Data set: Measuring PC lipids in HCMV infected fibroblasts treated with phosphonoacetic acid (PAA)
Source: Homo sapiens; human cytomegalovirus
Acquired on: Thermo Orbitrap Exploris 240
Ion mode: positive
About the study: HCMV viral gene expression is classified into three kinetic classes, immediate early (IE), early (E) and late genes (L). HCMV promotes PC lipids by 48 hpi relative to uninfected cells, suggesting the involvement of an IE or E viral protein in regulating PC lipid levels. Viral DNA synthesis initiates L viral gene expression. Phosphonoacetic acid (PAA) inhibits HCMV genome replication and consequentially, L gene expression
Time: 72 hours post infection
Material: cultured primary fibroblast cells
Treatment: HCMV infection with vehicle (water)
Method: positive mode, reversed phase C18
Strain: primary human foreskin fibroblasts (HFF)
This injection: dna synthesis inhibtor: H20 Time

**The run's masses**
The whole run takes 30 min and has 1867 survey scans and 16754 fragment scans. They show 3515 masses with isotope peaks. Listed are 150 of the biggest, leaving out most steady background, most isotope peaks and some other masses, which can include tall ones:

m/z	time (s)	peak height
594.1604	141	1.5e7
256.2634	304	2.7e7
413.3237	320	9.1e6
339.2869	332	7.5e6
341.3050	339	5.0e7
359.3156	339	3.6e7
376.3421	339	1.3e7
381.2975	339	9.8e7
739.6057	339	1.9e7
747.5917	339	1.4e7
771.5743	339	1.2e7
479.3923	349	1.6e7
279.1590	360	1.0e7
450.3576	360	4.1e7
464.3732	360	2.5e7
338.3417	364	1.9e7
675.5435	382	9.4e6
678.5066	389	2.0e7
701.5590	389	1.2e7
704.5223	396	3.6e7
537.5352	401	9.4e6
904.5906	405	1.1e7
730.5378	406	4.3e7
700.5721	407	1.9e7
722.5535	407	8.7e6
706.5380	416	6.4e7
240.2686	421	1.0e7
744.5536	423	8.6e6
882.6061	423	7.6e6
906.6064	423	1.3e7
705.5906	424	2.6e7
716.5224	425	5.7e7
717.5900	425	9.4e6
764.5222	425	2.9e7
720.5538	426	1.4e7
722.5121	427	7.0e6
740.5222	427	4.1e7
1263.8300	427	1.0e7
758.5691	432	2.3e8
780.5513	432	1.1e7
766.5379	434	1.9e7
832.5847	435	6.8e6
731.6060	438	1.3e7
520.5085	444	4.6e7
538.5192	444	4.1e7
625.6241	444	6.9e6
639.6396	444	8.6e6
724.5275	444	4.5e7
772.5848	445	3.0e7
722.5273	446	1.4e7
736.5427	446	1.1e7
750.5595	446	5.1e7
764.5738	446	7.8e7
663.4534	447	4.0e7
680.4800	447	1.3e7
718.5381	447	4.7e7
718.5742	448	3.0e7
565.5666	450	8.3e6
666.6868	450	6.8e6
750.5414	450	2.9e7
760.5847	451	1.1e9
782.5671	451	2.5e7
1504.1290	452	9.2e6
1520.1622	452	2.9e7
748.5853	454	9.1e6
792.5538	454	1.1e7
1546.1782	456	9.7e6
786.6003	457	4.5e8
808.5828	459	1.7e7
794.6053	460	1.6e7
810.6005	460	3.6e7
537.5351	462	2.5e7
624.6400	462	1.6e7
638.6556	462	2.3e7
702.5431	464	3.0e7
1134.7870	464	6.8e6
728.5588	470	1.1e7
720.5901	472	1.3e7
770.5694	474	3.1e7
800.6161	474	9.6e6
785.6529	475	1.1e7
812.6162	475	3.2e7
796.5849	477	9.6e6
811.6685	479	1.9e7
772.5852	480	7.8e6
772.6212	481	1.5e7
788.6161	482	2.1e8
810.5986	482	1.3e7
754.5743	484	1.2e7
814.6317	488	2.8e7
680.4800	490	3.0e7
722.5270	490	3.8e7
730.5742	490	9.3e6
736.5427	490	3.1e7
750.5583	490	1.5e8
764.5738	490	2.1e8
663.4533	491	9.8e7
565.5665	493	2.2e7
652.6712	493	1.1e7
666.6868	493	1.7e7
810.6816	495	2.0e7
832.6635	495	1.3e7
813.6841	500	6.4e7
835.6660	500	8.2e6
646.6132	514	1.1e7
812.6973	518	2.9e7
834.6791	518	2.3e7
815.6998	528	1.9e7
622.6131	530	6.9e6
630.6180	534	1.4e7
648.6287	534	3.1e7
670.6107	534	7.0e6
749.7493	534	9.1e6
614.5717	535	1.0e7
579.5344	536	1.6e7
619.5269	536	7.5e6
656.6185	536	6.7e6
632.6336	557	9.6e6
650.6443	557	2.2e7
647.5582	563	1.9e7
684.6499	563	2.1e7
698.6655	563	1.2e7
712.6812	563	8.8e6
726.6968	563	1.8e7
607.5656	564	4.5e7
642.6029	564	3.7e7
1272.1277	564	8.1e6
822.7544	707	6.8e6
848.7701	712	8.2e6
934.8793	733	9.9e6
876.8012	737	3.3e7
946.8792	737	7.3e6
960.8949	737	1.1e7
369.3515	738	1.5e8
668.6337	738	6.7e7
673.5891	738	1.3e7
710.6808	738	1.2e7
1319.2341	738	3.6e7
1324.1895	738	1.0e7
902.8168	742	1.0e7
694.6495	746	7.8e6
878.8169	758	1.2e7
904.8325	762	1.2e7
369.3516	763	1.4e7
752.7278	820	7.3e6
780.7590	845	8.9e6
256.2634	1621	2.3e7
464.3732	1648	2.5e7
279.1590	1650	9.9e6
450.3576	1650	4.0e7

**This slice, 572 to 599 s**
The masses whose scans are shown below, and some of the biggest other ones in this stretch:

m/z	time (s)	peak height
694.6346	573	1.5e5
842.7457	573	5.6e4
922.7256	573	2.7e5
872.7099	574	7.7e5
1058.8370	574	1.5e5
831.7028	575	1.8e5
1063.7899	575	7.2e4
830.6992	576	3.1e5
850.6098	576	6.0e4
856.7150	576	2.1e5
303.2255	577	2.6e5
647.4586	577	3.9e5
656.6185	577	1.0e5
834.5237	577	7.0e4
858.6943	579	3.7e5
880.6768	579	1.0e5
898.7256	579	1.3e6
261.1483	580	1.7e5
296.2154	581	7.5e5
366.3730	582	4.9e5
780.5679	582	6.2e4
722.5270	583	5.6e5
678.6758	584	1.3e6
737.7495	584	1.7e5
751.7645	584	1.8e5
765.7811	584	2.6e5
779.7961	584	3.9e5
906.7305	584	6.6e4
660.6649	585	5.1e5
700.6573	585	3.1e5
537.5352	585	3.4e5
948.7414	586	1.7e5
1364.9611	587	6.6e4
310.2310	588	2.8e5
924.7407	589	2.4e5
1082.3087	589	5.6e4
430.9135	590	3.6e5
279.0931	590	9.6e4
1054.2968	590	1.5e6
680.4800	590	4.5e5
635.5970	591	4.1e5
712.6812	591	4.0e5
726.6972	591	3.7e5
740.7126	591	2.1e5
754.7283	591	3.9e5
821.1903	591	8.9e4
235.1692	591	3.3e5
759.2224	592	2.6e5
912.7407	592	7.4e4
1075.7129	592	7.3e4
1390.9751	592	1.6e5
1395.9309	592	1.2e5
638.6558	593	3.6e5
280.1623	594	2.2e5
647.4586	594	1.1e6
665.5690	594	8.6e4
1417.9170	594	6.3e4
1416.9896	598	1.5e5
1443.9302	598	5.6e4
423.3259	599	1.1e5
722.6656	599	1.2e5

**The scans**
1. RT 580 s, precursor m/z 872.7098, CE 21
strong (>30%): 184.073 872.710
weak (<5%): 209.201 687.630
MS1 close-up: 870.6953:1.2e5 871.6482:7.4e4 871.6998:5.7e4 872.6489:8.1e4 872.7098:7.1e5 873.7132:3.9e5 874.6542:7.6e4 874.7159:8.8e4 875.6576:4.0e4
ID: Probably PC 42:1, C50H98NO8P, as [M+H]+. (p = 0.88).
Annotated peaks: 872.710 C50H99NO8P+ (precursor) | 184.073 C5H15NO4P+

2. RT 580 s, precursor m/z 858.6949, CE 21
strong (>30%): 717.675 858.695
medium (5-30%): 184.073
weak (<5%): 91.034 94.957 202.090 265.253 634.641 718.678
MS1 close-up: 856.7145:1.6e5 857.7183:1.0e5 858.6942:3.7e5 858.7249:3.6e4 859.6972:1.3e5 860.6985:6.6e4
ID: Ion formula C49H97NO8P+; adduct and structure open. (p = 1.00). Class: Glycerophospholipids.
Annotated peaks: 858.695 C49H97NO8P+ (precursor) | 717.675 C47H89O4+ | 184.073 C5H15NO4P+

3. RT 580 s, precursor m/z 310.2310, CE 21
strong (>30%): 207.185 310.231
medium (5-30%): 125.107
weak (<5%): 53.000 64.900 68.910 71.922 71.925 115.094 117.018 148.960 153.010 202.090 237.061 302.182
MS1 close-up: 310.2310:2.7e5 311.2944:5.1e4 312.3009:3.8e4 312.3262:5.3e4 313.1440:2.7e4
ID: Tentatively N,N'-dicyclohexylthiomorpholine-4-carboximidamide, C1CCC(N=C(NC2CCCCC2)N2CCSCC2)CC1 (C17H31N3S, [M+H]+). This scan alone may not settle the call. (p = 0.52).
Annotated peaks: 310.231 C17H32N3S+ (precursor) | 207.185 C13H23N2+ | 125.107 C7H13N2+
Chance of each structure for C17H31N3S [M+H]+: N,N'-dicyclohexylthiomorpholine-4-carboximidamide, C1CCC(N=C(NC2CCCCC2)N2CCSCC2)CC1 (52%) | something else (48%)

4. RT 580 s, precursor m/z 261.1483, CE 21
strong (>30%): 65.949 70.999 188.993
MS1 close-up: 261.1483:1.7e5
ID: Ion formula C16H21O3+; adduct and structure open. This scan alone may not settle the call.

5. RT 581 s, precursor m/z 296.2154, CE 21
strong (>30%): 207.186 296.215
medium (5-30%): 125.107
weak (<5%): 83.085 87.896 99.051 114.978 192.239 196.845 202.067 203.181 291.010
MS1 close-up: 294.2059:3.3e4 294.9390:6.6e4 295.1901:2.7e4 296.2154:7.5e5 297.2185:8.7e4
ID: Ranked ion formulas (unconfirmed): C16H30N3S+ 0.72. The first would be C16H29N3S as [M+H]+. Assuming C16H30N3S+: peaks explained: 207.186 C13H23N2+, 125.107 C7H13N2+.

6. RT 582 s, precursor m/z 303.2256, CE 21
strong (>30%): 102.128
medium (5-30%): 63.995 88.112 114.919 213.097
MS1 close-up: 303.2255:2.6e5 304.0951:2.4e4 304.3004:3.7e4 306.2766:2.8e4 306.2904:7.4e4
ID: No annotation.

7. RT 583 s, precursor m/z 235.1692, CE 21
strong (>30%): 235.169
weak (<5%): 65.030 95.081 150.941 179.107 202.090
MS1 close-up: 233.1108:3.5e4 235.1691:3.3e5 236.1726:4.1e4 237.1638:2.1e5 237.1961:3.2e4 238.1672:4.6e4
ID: Ion formula probably C15H23O2+.

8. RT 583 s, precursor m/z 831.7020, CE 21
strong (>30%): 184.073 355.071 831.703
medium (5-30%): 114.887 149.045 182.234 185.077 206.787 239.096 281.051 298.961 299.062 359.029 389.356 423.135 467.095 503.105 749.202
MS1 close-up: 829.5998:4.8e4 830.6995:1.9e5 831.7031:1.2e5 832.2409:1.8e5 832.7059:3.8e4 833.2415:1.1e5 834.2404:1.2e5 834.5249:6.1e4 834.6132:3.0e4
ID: Probably PC O-40:1, C48H96NO7P, as [M+H]+. The selected precursor is its M+1 isotope peak. (p = 0.76) The spectrum may be mixed.

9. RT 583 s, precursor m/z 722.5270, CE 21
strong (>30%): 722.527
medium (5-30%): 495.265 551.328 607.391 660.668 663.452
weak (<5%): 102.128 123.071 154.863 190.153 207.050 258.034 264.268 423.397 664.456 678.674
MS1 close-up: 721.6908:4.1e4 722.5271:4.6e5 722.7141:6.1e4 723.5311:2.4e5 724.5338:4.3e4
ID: Neutral losses: C3H9N to 663.452.

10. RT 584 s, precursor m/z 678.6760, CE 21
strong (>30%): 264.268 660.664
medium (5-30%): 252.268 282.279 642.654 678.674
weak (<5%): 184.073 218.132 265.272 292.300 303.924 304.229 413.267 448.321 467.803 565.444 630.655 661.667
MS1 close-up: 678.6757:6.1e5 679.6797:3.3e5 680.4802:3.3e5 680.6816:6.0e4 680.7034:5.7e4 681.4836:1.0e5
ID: The fragments point to ceramide: Cer 18:1;O2/26:0, C44H87NO3, [M+H]+.
Annotated peaks: 678.674 C44H88NO3+ (precursor) | 660.664 C44H86NO2+ | 642.654 C44H84NO+ | 292.300 C20H38N+ | 282.279 C18H36NO+ | 264.268 C18H34N+ | 252.268 C17H34N+

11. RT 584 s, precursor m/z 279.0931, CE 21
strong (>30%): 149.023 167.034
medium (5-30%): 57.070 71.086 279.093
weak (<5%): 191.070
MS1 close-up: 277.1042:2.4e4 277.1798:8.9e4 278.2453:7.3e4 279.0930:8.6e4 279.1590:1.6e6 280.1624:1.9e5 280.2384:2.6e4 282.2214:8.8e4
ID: No confident match or formula. The spectrum may be mixed.

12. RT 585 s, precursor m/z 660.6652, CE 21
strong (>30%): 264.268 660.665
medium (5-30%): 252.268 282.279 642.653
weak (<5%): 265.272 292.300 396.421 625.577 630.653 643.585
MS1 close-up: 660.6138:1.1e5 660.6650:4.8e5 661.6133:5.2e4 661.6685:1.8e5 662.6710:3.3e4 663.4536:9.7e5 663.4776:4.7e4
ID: Elutes with scan 10, and together they fit one molecule, C44H87NO3, as [M+H]+ there and [M+H-H2O]+ here. That would make the ion C44H86NO2+.
Annotated peaks: 660.665 C44H86NO2+ (precursor) | 642.653 C44H84NO+ | 282.279 C18H36NO+ | 264.268 C18H34N+ | 252.268 C17H34N+

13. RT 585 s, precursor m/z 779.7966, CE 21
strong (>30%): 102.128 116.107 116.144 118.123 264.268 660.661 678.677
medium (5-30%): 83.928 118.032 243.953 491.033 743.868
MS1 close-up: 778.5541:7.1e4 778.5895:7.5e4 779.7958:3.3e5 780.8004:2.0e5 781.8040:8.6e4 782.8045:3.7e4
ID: No confident match or formula.

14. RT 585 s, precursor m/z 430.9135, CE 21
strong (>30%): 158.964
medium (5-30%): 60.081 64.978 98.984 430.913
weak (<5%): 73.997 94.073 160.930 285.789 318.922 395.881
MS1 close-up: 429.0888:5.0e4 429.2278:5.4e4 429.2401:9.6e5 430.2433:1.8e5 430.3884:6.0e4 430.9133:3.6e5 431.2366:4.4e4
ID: Likely salt cluster ion. This scan alone may not settle the call. (p = 0.78)

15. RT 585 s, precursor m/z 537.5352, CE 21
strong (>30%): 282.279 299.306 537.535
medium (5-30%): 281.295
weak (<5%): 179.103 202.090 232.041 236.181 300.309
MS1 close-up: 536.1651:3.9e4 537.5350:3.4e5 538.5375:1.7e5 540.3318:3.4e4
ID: Likely N-[2-(hexadecanoylamino)ethyl]hexadecanamide, CCCCCCCCCCCCCCCC(=O)NCCNC(=O)CCCCCCCCCCCCCCC or a close isomer (C34H68N2O2, [M+H]+). (p = 0.72). Class: Fatty Acyls.
Annotated peaks: 537.535 C34H69N2O2+ (precursor) | 299.306 C18H39N2O+ | 282.279 C18H36NO+ | 281.295 C18H37N2+

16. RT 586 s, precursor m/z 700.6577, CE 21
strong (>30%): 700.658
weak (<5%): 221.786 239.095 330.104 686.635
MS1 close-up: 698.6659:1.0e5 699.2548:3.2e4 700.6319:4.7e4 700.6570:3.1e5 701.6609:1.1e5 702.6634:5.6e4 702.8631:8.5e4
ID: Comes out with scan 10, and together they fit one molecule, C44H87NO3, as [M+H]+ there and [M+Na]+ here. The ion is then C44H87NNaO3+.

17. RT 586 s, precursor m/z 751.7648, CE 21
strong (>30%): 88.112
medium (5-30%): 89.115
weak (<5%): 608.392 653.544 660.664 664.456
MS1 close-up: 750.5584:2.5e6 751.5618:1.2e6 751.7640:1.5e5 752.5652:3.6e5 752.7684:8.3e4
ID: Ranked ion formulas (unconfirmed): C48H99N2O3+ 0.36. The spectrum may be mixed.

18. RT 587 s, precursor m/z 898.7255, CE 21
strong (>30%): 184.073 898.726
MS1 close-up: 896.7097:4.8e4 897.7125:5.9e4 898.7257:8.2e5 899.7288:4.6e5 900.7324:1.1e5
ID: Ion formula C52H101NO8P+; adduct and structure open. (p = 0.94). Class: Glycerophospholipids. This scan alone may not settle the call.
Annotated peaks: 898.726 C52H101NO8P+ (precursor) | 184.073 C5H15NO4P+

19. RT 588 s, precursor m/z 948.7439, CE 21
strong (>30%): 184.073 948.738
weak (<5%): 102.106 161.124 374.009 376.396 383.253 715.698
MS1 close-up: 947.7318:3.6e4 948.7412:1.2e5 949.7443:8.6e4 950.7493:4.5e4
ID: Ion C56H103NO8P+, likely [M+H]+ of C56H102NO8P; structure open. This scan alone may not settle the call. (p = 0.76).
Annotated peaks: 948.738 C56H103NO8P+ (precursor) | 184.073 C5H15NO4P+

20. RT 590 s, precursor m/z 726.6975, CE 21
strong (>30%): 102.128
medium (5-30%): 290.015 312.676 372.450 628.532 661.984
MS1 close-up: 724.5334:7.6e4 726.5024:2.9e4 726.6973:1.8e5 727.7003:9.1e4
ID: Ranked ion formulas (unconfirmed): C45H92NO5+ 0.31.

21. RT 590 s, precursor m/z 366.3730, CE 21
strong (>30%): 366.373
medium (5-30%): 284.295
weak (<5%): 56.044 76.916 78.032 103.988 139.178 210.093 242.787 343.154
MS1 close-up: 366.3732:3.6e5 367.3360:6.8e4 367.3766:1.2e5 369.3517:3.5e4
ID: Ion formula probably C24H48NO+. (p = 0.51).
Annotated peaks: 366.373 C24H48NO+ (precursor) | 284.295 C18H38NO+
Chance of each structure for C24H47NO [M+H]+: N-cyclohexyloctadecanamide, CCCCCCCCCCCCCCCCCC(=O)NC1CCCCC1 (13%) | something else (87%)

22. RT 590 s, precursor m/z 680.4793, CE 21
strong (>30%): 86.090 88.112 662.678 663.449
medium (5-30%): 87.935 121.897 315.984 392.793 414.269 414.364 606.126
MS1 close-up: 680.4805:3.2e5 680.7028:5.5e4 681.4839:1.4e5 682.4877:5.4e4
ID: Ion formula C42H67NO4P+; adduct and structure open. Another ion of the same compound would help confirm this.

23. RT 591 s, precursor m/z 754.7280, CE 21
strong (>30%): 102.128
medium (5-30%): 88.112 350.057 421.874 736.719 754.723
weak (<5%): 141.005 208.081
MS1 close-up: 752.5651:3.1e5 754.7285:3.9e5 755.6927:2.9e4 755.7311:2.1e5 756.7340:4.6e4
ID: Ion formula probably C47H96NO5+. (p = 0.68).
Annotated peaks: 754.723 C47H96NO5+ (precursor) | 736.719 C47H94NO4+

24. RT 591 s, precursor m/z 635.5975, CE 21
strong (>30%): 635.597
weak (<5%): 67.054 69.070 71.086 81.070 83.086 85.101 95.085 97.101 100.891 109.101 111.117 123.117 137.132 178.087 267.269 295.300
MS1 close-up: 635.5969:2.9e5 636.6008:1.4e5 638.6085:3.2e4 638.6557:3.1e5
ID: Ion formula probably C41H79O4+. (p = 0.84). Class: Glycerolipids.
Annotated peaks: 635.597 C41H79O4+ (precursor) | 295.300 C20H39O+ | 267.269 C18H35O+ | 137.132 C10H17+ | 123.117 C9H15+ | 111.117 C8H15+ | 109.101 C8H13+ | 97.101 C7H13+ | 95.085 C7H11+ | 85.101 C6H13+ | 83.086 C6H11+ | 81.070 C6H9+ | 71.086 C5H11+ | 69.070 C5H9+ | 67.054 C5H7+

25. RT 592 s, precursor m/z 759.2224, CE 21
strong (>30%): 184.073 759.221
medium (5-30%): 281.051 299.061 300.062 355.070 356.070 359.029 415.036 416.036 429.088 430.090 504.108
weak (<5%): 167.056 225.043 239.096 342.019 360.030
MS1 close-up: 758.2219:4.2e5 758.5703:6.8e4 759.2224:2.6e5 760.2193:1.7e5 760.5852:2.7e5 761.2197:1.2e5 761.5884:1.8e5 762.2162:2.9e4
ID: No annotation.

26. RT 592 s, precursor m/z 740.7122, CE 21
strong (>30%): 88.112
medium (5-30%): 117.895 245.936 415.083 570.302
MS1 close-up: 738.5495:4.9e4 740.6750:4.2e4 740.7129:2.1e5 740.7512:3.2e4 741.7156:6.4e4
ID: Ranked ion formulas (unconfirmed): C46H94NO5+ 0.26.

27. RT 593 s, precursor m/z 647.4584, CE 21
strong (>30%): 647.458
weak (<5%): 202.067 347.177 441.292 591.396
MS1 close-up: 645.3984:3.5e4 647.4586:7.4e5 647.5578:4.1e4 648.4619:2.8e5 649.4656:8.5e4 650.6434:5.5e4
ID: Tentatively Irgafos 168, CC(C)(C)c1ccc(OP(Oc2ccc(C(C)(C)C)cc2C(C)(C)C)Oc2ccc(C(C)(C)C)cc2C(C)(C)C)c(C(C)(C)C)c1 (C42H63O3P, [M+H]+). (p = 0.51). Class: Benzene and substituted derivatives.
Annotated peaks: 647.458 C42H64O3P+ (precursor) | 591.396 C38H56O3P+ | 347.177 C20H28O3P+
Chance of each structure for C42H63O3P [M+H]+: Irgafos 168, CC(C)(C)c1ccc(OP(Oc2ccc(C(C)(C)C)cc2C(C)(C)C)Oc2ccc(C(C)(C)C)cc2C(C)(C)C)c(C(C)(C)C)c1 (51%) | something else (49%)

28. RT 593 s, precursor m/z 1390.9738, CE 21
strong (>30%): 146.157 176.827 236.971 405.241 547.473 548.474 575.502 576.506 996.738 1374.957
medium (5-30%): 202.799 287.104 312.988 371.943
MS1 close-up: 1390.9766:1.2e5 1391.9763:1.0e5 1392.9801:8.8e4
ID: Ion formula probably C75H142NO17P2+. Much of the strong signal is not assigned to this ion.

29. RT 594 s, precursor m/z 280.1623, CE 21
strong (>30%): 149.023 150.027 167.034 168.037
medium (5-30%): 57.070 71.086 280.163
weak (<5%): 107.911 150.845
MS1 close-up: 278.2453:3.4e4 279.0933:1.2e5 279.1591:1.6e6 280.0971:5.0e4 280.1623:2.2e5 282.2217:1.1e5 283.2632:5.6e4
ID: Tentatively MEHP, CCCCC(CC)COC(=O)c1ccccc1C(=O)O (C16H22O4, [M+H]+). (p = 0.62) Class: Benzene and substituted derivatives. The selected precursor is its M+1 isotope peak.

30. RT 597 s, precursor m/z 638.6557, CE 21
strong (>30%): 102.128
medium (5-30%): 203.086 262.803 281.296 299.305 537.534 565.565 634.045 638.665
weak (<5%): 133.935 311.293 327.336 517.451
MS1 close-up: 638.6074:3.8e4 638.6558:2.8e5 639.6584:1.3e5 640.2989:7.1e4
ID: Ranked ion formulas (unconfirmed): C40H84N3O2+ 0.52. Assuming C40H84N3O2+: fragment formulas: 537.534 C34H69N2O2+, 299.305 C18H39N2O+, 281.296 C18H37N2+, 102.128 C6H16N+.

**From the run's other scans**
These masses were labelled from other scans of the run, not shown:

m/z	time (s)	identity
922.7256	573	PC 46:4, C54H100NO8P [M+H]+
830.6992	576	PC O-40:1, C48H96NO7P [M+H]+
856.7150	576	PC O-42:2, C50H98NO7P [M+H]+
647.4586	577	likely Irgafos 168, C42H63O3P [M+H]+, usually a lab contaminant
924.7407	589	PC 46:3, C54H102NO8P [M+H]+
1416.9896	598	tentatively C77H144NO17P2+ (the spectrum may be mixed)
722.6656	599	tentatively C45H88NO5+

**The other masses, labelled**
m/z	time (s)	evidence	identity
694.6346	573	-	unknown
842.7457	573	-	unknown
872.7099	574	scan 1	likely PC 42:1, C50H98NO8P [M+H]+
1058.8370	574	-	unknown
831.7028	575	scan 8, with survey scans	probably an isotope peak of 830.6992
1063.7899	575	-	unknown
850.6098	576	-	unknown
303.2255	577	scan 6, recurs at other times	unknown (perhaps background, or a peak's tail)
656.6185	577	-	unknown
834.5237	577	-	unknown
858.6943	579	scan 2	C49H97NO8P+
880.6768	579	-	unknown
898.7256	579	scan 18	probably C52H101NO8P+
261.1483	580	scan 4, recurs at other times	probably C16H21O3+ (perhaps background, or a peak's tail)
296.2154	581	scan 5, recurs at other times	unknown (perhaps background, or a peak's tail)
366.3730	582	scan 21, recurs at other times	tentatively C24H48NO+ (perhaps background, or a peak's tail)
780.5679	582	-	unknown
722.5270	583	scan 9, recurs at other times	unknown (perhaps background, or a peak's tail)
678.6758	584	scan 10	Cer 18:1;O2/26:0, C44H87NO3 [M+H]+
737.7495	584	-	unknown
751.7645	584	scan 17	unknown
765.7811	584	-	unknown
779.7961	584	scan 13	unknown
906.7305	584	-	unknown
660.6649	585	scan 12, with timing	probably [M+H-H2O]+ of the molecule that gives 678.6758 (Cer 18:1;O2/26:0)
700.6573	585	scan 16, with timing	probably [M+Na]+ of the molecule that gives 678.6758 (Cer 18:1;O2/26:0)
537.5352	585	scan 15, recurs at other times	likely N-[2-(hexadecanoylamino)ethyl]hexadecanamide or an isomer, C34H68N2O2 [M+H]+, usually a lab contaminant (perhaps background, or a peak's tail)
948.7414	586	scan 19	probably C56H102NO8P [M+H]+
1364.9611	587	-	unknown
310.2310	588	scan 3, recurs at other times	tentatively N,N'-dicyclohexylthiomorpholine-4-carboximidamide, C17H31N3S [M+H]+ (perhaps background, or a peak's tail)
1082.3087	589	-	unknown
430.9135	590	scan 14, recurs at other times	probably a salt cluster ion (perhaps background, or a peak's tail)
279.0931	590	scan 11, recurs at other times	unknown (perhaps background, or a peak's tail)
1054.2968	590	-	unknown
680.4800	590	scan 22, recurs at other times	probably C42H67NO4P+ (perhaps background, or a peak's tail)
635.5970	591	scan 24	tentatively C41H79O4+
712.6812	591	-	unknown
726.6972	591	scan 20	unknown
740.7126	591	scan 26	unknown
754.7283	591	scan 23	tentatively C47H96NO5+
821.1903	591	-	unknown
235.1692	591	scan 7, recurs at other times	tentatively C15H23O2+ (perhaps background, or a peak's tail)
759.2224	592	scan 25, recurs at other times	unknown (perhaps background, or a peak's tail)
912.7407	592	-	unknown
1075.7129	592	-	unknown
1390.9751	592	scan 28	tentatively C75H142NO17P2+ (the spectrum may be mixed), which with 1395.9309 and 1417.9170 fits [M+NH4]+ of C75H138O17P2
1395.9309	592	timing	probably [M+Na]+ of the molecule that gives 1390.9751 (tentatively C75H138O17P2)
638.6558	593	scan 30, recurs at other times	unknown (perhaps background, or a peak's tail)
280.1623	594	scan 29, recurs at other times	perhaps an isotope peak of C16H23O4+ (perhaps background, or a peak's tail)
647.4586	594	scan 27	tentatively Irgafos 168, C42H63O3P [M+H]+, usually a lab contaminant
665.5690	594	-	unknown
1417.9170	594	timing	probably [M+2Na-H]+ of the molecule that gives 1390.9751 (tentatively C75H138O17P2)
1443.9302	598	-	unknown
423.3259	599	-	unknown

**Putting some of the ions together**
- At 584 s, 3 masses probably come from one molecule, Cer 18:1;O2/26:0 (C44H87NO3): 678.6758 [M+H]+, 700.6573 [M+Na]+ and 660.6649 [M+H-H2O]+.
- At 592 s, 3 masses probably come from one molecule, C75H138O17P2: 1390.9751 [M+NH4]+, 1395.9309 [M+Na]+ and 1417.9170 [M+2Na-H]+.